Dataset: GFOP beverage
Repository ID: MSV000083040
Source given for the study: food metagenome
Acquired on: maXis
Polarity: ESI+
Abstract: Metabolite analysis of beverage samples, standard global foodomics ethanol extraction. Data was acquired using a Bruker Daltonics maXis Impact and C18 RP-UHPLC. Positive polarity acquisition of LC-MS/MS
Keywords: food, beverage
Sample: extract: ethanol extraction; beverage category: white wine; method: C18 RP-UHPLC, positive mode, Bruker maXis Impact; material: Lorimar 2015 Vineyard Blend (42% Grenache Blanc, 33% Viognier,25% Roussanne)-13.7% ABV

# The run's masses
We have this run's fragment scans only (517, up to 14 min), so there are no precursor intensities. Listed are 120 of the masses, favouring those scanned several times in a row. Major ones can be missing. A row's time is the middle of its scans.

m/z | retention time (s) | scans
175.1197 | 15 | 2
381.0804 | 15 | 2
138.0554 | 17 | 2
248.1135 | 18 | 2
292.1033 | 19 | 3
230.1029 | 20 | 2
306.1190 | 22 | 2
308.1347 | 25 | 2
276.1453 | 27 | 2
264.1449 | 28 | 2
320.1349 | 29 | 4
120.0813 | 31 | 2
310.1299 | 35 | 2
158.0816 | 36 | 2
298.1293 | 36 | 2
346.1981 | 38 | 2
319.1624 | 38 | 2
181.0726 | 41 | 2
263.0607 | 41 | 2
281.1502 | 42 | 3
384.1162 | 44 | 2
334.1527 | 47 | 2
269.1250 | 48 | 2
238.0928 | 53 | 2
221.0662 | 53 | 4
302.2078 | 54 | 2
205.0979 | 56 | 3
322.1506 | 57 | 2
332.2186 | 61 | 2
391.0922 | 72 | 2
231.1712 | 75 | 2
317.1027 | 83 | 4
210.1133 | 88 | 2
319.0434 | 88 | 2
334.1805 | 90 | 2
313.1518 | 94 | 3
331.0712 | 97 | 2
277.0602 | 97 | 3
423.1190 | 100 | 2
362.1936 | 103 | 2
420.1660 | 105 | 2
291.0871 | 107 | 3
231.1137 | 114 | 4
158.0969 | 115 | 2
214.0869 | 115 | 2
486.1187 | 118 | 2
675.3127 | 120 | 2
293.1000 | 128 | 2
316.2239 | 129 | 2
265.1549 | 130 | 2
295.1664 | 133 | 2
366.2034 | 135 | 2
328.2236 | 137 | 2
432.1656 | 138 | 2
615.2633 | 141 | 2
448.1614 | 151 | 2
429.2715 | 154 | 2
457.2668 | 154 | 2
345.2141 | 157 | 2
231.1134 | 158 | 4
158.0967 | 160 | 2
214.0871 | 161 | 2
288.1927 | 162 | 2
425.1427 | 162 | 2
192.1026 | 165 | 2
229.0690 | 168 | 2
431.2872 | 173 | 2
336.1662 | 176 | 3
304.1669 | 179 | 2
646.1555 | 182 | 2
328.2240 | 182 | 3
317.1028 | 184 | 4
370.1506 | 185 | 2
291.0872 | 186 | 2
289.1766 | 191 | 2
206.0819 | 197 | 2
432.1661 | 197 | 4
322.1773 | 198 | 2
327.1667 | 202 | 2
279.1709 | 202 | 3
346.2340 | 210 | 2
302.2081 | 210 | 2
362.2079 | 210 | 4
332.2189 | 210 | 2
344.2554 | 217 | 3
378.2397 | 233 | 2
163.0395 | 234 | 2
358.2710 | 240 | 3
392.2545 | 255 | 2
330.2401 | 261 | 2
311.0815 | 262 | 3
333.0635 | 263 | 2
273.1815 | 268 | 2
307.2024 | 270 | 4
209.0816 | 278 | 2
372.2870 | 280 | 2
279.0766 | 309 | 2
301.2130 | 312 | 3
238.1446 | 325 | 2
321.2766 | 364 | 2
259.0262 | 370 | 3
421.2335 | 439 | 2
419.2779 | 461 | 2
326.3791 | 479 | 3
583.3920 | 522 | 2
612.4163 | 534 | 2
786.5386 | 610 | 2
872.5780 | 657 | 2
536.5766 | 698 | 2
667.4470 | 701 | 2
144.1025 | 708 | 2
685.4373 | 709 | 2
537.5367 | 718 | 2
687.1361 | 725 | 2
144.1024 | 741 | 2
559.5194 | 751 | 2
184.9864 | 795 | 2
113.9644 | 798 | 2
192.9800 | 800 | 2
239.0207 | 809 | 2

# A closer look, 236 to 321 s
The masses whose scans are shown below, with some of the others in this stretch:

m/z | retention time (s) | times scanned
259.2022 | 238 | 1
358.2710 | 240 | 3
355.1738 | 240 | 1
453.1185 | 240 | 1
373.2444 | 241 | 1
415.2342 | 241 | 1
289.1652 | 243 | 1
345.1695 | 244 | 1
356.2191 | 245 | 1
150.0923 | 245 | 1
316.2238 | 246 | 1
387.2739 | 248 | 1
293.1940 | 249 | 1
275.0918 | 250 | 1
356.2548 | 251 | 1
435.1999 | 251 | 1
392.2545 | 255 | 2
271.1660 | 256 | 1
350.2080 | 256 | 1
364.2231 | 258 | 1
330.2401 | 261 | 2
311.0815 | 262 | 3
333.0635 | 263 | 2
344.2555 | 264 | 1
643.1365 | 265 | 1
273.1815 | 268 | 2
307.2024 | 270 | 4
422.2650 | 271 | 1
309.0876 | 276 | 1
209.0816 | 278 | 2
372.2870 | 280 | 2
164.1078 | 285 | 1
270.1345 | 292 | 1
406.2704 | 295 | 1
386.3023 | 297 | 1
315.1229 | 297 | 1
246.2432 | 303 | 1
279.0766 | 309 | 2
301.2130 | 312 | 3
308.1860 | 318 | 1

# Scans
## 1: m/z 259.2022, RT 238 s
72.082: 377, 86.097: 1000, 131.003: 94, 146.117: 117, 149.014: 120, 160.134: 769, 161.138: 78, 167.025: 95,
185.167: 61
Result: By mass alone: 160.134 C8H18NO2+, 86.097 C5H12N+.

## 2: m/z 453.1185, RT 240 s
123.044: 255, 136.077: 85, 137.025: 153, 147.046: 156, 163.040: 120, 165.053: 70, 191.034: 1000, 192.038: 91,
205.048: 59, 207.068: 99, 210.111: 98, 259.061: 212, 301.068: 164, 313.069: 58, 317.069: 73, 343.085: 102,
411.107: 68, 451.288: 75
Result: Likely formula C24H20O9 ([M+H]+, ion C24H21O9+). This scan alone may not settle the call. (p = 0.74).
Peak formulas, by exact mass:
m/z 259.061 C14H11O5+
m/z 191.034 C10H7O4+
m/z 163.040 C9H7O3+
m/z 147.046 C9H7O2+
m/z 137.025 C7H5O3+
m/z 123.044 C7H7O2+
Candidates for C24H20O9 [M+H]+, with the chance of each:
Cinchonain-Ib, O=C1CC(c2ccc(O)c(O)c2)c2c(cc(O)c3c2OC(c2ccc(O)c(O)c2)C(O)C3)O1 (0.47)
cinchonain Id, O=C1CC(c2ccc(O)c(O)c2)c2c(O)cc3c(c2O1)CC(O)C(c1ccc(O)c(O)c1)O3 (0.03)
O=C1CC(c2ccc(O)c(O)c2)c2c(cc3c(c2O)CC(O)C(c2ccc(O)c(O)c2)O3)O1 (0.03)
not listed (0.47)

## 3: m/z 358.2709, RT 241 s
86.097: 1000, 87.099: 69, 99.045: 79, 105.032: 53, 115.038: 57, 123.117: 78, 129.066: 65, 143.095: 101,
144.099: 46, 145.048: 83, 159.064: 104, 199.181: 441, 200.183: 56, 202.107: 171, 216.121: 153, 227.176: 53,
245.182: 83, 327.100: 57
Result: Tentatively Leu-Leu-Ile, CCC(C)C(NC(=O)C(CC(C)C)NC(=O)C(N)CC(C)C)C(=O)O or a related isomer (C18H35N3O4, [M+H]+). (p = 0.50).
Peak formulas, by exact mass:
m/z 227.176 C12H23N2O2+
m/z 202.107 C9H16NO4+
m/z 199.181 C11H23N2O+
m/z 129.066 C5H9N2O2+
m/z 123.117 C9H15+
m/z 99.045 C5H7O2+
m/z 86.097 C5H12N+

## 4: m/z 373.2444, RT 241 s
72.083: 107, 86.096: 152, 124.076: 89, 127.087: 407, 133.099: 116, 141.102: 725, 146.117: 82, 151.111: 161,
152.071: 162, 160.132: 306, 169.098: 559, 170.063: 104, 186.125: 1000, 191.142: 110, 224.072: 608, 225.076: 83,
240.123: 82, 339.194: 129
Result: By mass alone: 169.098 C8H13N2O2+, 152.071 C8H10NO2+, 127.087 C6H11N2O+, 124.076 C7H10NO+, 86.096 C5H12N+.

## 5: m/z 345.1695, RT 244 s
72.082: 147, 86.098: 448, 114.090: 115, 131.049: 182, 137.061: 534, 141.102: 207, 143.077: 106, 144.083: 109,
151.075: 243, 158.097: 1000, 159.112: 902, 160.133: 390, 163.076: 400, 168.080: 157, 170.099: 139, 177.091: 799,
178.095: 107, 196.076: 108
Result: By mass alone: 158.097 C11H12N+, 137.061 C8H9O2+.

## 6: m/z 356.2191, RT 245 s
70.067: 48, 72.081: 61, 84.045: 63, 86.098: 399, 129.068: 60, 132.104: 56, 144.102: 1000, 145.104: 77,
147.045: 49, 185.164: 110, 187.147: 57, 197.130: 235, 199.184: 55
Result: Likely formula C17H29N3O5 ([M+H]+, ion C17H30N3O5+). (p = 0.71).
Peak formulas, by exact mass:
m/z 197.130 C10H17N2O2+
m/z 147.045 C9H7O2+
m/z 144.102 C7H14NO2+
m/z 86.098 C5H12N+
m/z 84.045 C4H6NO+
m/z 72.081 C4H10N+

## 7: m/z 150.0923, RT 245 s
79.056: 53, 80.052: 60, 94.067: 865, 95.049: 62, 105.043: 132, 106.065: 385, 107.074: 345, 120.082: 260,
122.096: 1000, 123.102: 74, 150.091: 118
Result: Best ion formula, uncertain: C9H12NO+. (p = 0.86).
Peak formulas, by exact mass:
m/z 150.091 precursor
m/z 122.096 C8H12N+
m/z 120.082 C8H10N+
m/z 107.074 C7H9N+•
m/z 106.065 C7H8N+
m/z 95.049 C6H7O+
Candidates for C9H11NO [M+H]+, with the chance of each:
Cc1cc2n(c1C=O)CCC2 (0.11)
N-(2,4-Dimethylphenyl)formamide, Cc1ccc(NC=O)c(C)c1 (0.05)
Cc1cc(C=O)c2n1CCC2 (0.05)
4-(Dimethylamino)benzaldehyde, CN(C)c1ccc(C=O)cc1 (0.04)
not listed (0.75)

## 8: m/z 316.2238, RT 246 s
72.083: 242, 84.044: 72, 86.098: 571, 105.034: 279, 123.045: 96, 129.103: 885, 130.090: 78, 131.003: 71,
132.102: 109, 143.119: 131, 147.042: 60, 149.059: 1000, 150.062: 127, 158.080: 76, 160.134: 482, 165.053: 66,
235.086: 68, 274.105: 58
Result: By mass alone: 160.134 C8H18NO2+, 129.103 C6H13N2O+, 123.045 C7H7O2+.

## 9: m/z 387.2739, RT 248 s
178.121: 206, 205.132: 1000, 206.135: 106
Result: Ion formula C20H36N4NaO2+; adduct and structure open. (p = 0.98).
Peak formulas, by exact mass:
m/z 205.132 C10H18N2NaO+
m/z 178.121 C9H17NNaO+

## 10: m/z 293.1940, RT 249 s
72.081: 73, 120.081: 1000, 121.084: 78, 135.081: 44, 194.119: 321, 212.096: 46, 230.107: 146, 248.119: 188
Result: By mass alone: 72.081 C4H10N+.

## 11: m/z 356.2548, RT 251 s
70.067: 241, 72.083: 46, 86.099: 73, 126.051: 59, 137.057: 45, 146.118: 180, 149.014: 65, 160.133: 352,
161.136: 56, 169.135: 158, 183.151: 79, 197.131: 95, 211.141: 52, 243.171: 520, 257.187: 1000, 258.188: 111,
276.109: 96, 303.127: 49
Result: Likely formula C18H33N3O4 ([M+H]+, ion C18H34N3O4+). (p = 0.96).
Peak formulas, by exact mass:
m/z 257.187 C13H25N2O3+
m/z 243.171 C12H23N2O3+
m/z 183.151 C10H19N2O+
m/z 169.135 C9H17N2O+
m/z 160.133 C8H18NO2+
m/z 146.118 C7H16NO2+
m/z 137.057 C3H9N2O4+

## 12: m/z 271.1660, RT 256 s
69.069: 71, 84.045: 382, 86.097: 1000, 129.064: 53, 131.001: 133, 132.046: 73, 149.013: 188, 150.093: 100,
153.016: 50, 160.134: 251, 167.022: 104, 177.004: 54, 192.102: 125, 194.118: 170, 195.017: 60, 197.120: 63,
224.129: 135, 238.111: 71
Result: Best ion formula, uncertain: C13H23N2O4+. (p = 0.66).
Peak formulas, by exact mass:
m/z 224.129 C12H18NO3+
m/z 194.118 C11H16NO2+
m/z 192.102 C11H14NO2+
m/z 160.134 C8H18NO2+
m/z 86.097 C5H12N+
m/z 84.045 C4H6NO+

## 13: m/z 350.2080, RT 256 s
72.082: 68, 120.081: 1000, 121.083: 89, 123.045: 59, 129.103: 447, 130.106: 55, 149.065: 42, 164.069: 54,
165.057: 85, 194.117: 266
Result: Best ion formula, uncertain: C18H28N3O4+. This ion alone may not settle the call. (p = 0.50).
Peak formulas, by exact mass:
m/z 129.103 C6H13N2O+
m/z 123.045 C7H7O2+
m/z 120.081 C8H10N+

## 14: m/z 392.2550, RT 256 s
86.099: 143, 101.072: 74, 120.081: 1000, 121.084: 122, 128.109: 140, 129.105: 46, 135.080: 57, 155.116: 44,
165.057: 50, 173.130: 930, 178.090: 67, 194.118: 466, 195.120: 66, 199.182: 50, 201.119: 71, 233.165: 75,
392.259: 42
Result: Tentatively Phe-Leu-Ile, CCC(C)C(NC(=O)C(CC(C)C)NC(=O)C(N)Cc1ccccc1)C(=O)O or a related isomer (C21H33N3O4, [M+H]+). (p = 0.50).
Peak formulas, by exact mass:
m/z 392.259 precursor
m/z 233.165 C14H21N2O+
m/z 199.182 C11H23N2O+
m/z 194.118 C11H16NO2+
m/z 173.130 C8H17N2O2+
m/z 135.080 C9H11O+
m/z 120.081 C8H10N+
m/z 101.072 C4H9N2O+

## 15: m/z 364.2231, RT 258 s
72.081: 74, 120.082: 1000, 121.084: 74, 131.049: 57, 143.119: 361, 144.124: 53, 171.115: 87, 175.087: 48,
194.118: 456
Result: Likely formula C19H29N3O4 ([M+H]+, ion C19H30N3O4+). (p = 1.00).
Peak formulas, by exact mass:
m/z 194.118 C11H16NO2+
m/z 175.087 C10H11N2O+
m/z 143.119 C7H15N2O+
m/z 131.049 C9H7O+
m/z 120.082 C8H10N+
m/z 72.081 C4H10N+

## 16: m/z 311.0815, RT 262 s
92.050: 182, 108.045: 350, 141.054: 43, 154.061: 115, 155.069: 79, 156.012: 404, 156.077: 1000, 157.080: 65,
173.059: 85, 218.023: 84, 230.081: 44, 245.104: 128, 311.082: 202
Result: [M+H]+ of C12H14N4O4S, probably Sulfadimethoxine, COc1cc(NS(=O)(=O)c2ccc(N)cc2)nc(OC)n1. (p = 0.79). Likely class: Benzene and substituted derivatives.
Peak formulas, by exact mass:
m/z 311.082 precursor
m/z 245.104 C12H13N4O2+
m/z 218.023 C6H8N3O4S+ from *S(=O)(=O)Nc1cc(OC)nc(OC)n1
m/z 156.077 C6H10N3O2+ from *Nc1cc(OC)nc(OC)n1
m/z 156.012 C6H6NO2S+ from *S(=O)(=O)c1ccc(N)cc1
m/z 154.061 C6H8N3O2+ from *Nc1cc(OC)nc(OC)n1
m/z 108.045 C6H6NO+
m/z 92.050 C6H6N+ from *c1ccc(N)cc1
Candidates for C12H14N4O4S [M+H]+, with the chance of each:
Sulfadimethoxine, COc1cc(NS(=O)(=O)c2ccc(N)cc2)nc(OC)n1 (0.79)
sulphamoprine, COc1cc(OC)nc(NS(=O)(=O)c2ccc(N)cc2)n1 (0.09)
Sulfadoxine, COc1ncnc(NS(=O)(=O)c2ccc(N)cc2)c1OC (0.05)
not listed (0.07)

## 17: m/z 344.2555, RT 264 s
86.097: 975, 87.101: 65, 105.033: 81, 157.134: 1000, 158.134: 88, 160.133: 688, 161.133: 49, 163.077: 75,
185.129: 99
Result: Likely formula C17H33N3O4 ([M+H]+, ion C17H34N3O4+). (p = 0.99). Likely class: Polypeptides.
Peak formulas, by exact mass:
m/z 185.129 C9H17N2O2+
m/z 163.077 C10H11O2+
m/z 160.133 C8H18NO2+
m/z 157.134 C8H17N2O+
m/z 105.033 C7H5O+
m/z 86.097 C5H12N+

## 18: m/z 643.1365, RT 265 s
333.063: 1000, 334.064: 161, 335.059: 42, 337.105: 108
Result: Elutes with scan 16, and together they fit one molecule, C12H14N4O4S, as [M+H]+ there and [2M+Na]+ here. The ion is then C24H28N8NaO8S2+.

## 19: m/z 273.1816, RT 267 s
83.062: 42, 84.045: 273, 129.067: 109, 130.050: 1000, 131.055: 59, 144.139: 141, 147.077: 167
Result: C13H24N2O4, [M+H]+, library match (level 2). SMILES OC(=O)C(CCC(N)=O)NC(=O)CCCCCCC.
Peak formulas, by exact mass:
m/z 147.077 C5H11N2O3+ from *NC(CCC(N)=O)C(=O)O
m/z 144.139 C8H18NO+ from *NC(=O)CCCCCCC
m/z 130.050 C5H8NO3+ from *C(CCC(N)=O)C(=O)O
m/z 129.067 C5H9N2O2+
m/z 84.045 C4H6NO+
m/z 83.062 C4H7N2+

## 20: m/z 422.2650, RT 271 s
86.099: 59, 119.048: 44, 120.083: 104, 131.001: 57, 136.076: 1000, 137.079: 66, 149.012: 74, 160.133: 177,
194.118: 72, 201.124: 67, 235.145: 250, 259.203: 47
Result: Likely formula C22H35N3O5 ([M+H]+, ion C22H36N3O5+). (p = 0.97). Likely class: Polypeptides.
Peak formulas, by exact mass:
m/z 259.203 C13H27N2O3+
m/z 235.145 C13H19N2O2+
m/z 201.124 C9H17N2O3+
m/z 194.118 C11H16NO2+
m/z 160.133 C8H18NO2+
m/z 136.076 C8H10NO+
Candidates for C22H35N3O5 [M+H]+, with the chance of each:
CCOC(=O)C(CC(C)C)NC(=O)C(NC(=O)C(N)Cc1ccc(O)cc1)C(C)C (in silico) (0.12)
not listed (0.88)

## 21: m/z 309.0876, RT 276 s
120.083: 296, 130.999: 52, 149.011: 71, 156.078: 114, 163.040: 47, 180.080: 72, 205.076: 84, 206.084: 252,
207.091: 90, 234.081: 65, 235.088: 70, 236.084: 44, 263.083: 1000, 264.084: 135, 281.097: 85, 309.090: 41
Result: [M+H]+ of C17H12N2O4, probably Flazin, O=C(O)c1cc2c([nH]c3ccccc32)c(-c2ccc(CO)o2)n1. (p = 0.78). Likely class: Harmala alkaloids.
Peak formulas, by exact mass:
m/z 309.090 precursor
m/z 263.083 C16H11N2O2+
m/z 235.088 C15H11N2O+
m/z 206.084 C14H10N2+•
m/z 205.076 C14H9N2+
m/z 163.040 C9H7O3+
Candidates for C17H12N2O4 [M+H]+, with the chance of each:
Flazin, O=C(O)c1cc2c([nH]c3ccccc32)c(-c2ccc(CO)o2)n1 (0.78)
not listed (0.22)

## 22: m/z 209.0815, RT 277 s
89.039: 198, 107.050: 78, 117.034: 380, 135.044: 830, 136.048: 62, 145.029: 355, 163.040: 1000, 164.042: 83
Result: [M+H]+ of Ethyl caffeate (C11H12O4); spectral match. CCOC(=O)C=Cc1ccc(O)c(O)c1.
Peak formulas, by exact mass:
m/z 163.040 C9H7O3+ caffeoyl acylium
m/z 145.029 C9H5O2+
m/z 135.044 C8H7O2+ from *C=Cc1ccc(O)c(O)c1
m/z 117.034 C8H5O+
m/z 107.050 C7H7O+
m/z 89.039 C7H5+

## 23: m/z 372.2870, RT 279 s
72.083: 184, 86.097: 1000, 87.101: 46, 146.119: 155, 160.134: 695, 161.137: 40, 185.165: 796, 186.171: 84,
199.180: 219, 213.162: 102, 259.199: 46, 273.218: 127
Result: Likely formula C19H37N3O4 ([M+H]+, ion C19H38N3O4+). (p = 0.96).
Peak formulas, by exact mass:
m/z 273.218 C14H29N2O3+
m/z 213.162 C11H21N2O2+
m/z 185.165 C10H21N2O+
m/z 160.134 C8H18NO2+
m/z 86.097 C5H12N+

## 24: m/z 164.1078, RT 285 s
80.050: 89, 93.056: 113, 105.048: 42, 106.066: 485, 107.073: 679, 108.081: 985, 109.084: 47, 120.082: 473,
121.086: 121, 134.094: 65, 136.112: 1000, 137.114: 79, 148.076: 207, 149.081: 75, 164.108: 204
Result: Likely formula C10H13NO ([M+H]+, ion C10H14NO+). (p = 0.89).
Peak formulas, by exact mass:
m/z 164.108 precursor
m/z 148.076 C9H10NO+
m/z 136.112 C9H14N+
m/z 120.082 C8H10N+
m/z 108.081 C7H10N+
m/z 107.073 C7H9N+•
m/z 106.066 C7H8N+
m/z 80.050 C5H6N+

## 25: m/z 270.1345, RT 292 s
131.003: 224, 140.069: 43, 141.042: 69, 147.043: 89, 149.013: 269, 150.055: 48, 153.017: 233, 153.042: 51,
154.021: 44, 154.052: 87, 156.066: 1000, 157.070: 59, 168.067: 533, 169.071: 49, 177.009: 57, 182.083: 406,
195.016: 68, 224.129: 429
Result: Tentative formulas, best first: C13H20NO5+ 0.81. The first would be C13H19NO5 as [M+H]+. Under C13H20NO5+: fragments: 224.129 C12H18NO3+, 168.067 C8H10NO3+, 156.066 C7H10NO3+, 150.055 C8H8NO2+. Neutral losses: CH2O2 to 224.129.

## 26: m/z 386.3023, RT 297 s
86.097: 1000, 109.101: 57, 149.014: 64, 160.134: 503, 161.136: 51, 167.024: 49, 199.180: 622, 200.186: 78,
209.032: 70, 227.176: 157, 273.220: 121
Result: Likely formula C20H39N3O4 ([M+H]+, ion C20H40N3O4+). (p = 0.98). Likely class: Polypeptides.
Peak formulas, by exact mass:
m/z 227.176 C12H23N2O2+
m/z 199.180 C11H23N2O+
m/z 160.134 C8H18NO2+
m/z 86.097 C5H12N+

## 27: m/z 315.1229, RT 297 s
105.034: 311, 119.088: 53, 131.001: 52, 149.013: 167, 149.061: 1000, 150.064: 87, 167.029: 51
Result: [M+H]+ of C18H18O5: Diethylene glycol dibenzoate, O=C(OCCOCCOC(=O)c1ccccc1)c1ccccc1, or an isomer much like it. (p = 0.94).
Peak formulas, by exact mass:
m/z 149.061 C9H9O2+
m/z 105.034 C7H5O+
Candidates for C18H18O5 [M+H]+, with the chance of each:
Diethylene glycol dibenzoate, O=C(OCCOCCOC(=O)c1ccccc1)c1ccccc1 (0.41)
not listed (0.59)

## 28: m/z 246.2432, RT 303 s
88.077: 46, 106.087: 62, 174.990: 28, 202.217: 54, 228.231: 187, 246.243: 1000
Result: Ion formula C14H32NO2+; adduct and structure open. This scan alone may not settle the call.

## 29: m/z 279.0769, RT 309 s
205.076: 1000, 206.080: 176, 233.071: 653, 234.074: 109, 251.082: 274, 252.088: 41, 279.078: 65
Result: Likely formula C16H10N2O3 ([M+H]+, ion C16H11N2O3+). (p = 0.99).
Peak formulas, by exact mass:
m/z 279.078 precursor
m/z 251.082 C15H11N2O2+
m/z 233.071 C15H9N2O+
m/z 205.076 C14H9N2+
Candidates for C16H10N2O3 [M+H]+, with the chance of each:
1-(furan-3-yl)-9H-pyrido[3,4-b]indole-3-carboxylic acid, O=C(O)c1cc2c([nH]c3ccccc32)c(-c2ccoc2)n1 (0.17)
Dehydroxymethylflazine, O=C(O)c1cc2c([nH]c3ccccc32)c(-c2ccco2)n1 (0.15)
not listed (0.68)

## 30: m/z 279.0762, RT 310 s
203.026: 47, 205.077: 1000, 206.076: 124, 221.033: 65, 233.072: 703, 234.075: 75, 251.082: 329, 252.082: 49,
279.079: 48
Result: Likely formula C16H10N2O3 ([M+H]+, ion C16H11N2O3+). (p = 0.99).
Peak formulas, by exact mass:
m/z 279.079 precursor
m/z 251.082 C15H11N2O2+
m/z 233.072 C15H9N2O+
m/z 205.077 C14H9N2+
Candidates for C16H10N2O3 [M+H]+, with the chance of each:
1-(furan-3-yl)-9H-pyrido[3,4-b]indole-3-carboxylic acid, O=C(O)c1cc2c([nH]c3ccccc32)c(-c2ccoc2)n1 (0.17)
Dehydroxymethylflazine, O=C(O)c1cc2c([nH]c3ccccc32)c(-c2ccco2)n1 (0.15)
not listed (0.68)

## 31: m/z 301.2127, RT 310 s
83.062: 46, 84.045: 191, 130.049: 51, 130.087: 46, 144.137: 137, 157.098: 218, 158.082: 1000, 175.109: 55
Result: Likely formula C15H28N2O4 ([M+H]+, ion C15H29N2O4+). (p = 0.97). Likely class: Carboxylic acids and derivatives.
Peak formulas, by exact mass:
m/z 175.109 C7H15N2O3+
m/z 158.082 C7H12NO3+
m/z 157.098 C7H13N2O2+
m/z 130.087 C6H12NO2+
m/z 84.045 C4H6NO+
Candidates for C15H28N2O4 [M+H]+, with the chance of each:
CCCCCCCC(=O)NC(CCC(N)=O)C(=O)OCC (in silico) (0.18)
not listed (0.82)

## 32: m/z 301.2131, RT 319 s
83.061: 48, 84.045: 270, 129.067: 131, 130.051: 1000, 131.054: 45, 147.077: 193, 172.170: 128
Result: [M+H]+ of Gln-C10:0 (C15H28N2O4); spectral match. O=C(O)C(CCC(N)=O)NC(=O)CCCCCCCCC Regioisomers cannot be ruled out by MS2.
Peak formulas, by exact mass:
m/z 172.170 C10H22NO+ from *NC(=O)CCCCCCCCC
m/z 147.077 C5H11N2O3+ from *NC(CCC(N)=O)C(=O)O
m/z 130.051 C5H8NO3+ from *C(CCC(N)=O)C(=O)O
m/z 129.067 C5H9N2O2+
m/z 84.045 C4H6NO+
m/z 83.061 C4H7N2+

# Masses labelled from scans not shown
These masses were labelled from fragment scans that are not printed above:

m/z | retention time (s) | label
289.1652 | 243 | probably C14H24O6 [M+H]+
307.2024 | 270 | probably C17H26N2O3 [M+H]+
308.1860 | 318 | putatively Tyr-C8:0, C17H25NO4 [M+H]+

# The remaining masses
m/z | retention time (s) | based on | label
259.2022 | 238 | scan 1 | unassigned
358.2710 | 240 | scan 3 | tentatively Leu-Leu-Ile or an isomer, C18H35N3O4 [M+H]+
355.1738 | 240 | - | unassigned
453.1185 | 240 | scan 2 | probably C24H20O9 [M+H]+
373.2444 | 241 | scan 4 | unassigned
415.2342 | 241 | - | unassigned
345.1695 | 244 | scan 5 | unassigned
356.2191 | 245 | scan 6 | probably C17H29N3O5 [M+H]+
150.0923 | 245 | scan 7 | tentatively C9H12NO+
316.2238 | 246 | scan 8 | unassigned
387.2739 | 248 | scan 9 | C20H36N4NaO2+
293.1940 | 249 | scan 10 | unassigned
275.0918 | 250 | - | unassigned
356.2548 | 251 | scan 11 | probably C18H33N3O4 [M+H]+
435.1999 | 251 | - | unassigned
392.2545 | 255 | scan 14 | tentatively Phe-Leu-Ile or an isomer, C21H33N3O4 [M+H]+
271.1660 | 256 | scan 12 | tentatively C13H23N2O4+
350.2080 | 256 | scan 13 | tentatively C18H28N3O4+
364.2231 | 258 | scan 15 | probably C19H29N3O4 [M+H]+
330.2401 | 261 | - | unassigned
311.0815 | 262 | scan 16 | likely Sulfadimethoxine, C12H14N4O4S [M+H]+, often an added standard
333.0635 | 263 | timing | probably [M+Na]+ of the molecule that gives 311.0815 (likely Sulfadimethoxine), often an added standard
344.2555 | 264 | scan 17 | probably C17H33N3O4 [M+H]+
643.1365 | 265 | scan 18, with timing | probably [2M+Na]+ of the molecule that gives 311.0815 (likely Sulfadimethoxine), often an added standard
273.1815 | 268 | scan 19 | putatively CCCCCCCC(=O)NC(CCC(N)=O)C(=O)O, C13H24N2O4 [M+H]+
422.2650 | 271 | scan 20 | probably C22H35N3O5 [M+H]+
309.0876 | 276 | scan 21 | likely Flazin, C17H12N2O4 [M+H]+
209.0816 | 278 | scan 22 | putatively Ethyl caffeate, C11H12O4 [M+H]+
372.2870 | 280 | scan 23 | probably C19H37N3O4 [M+H]+
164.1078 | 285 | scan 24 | probably C10H13NO [M+H]+
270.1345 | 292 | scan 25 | unassigned
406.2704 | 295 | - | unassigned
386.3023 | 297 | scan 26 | probably C20H39N3O4 [M+H]+
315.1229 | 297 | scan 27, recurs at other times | Diethylene glycol dibenzoate or an isomer, C18H18O5 [M+H]+, usually a lab contaminant (perhaps background, or a peak's tail)
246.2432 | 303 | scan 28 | probably C14H32NO2+
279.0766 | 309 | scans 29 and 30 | probably C16H10N2O3 [M+H]+
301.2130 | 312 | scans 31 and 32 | putatively Gln-C10:0, C15H28N2O4 [M+H]+

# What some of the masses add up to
- At 262 s, 3 masses probably come from one molecule, likely Sulfadimethoxine (C12H14N4O4S), often an added standard: 311.0815 [M+H]+, 333.0635 [M+Na]+ and 643.1365 [2M+Na]+.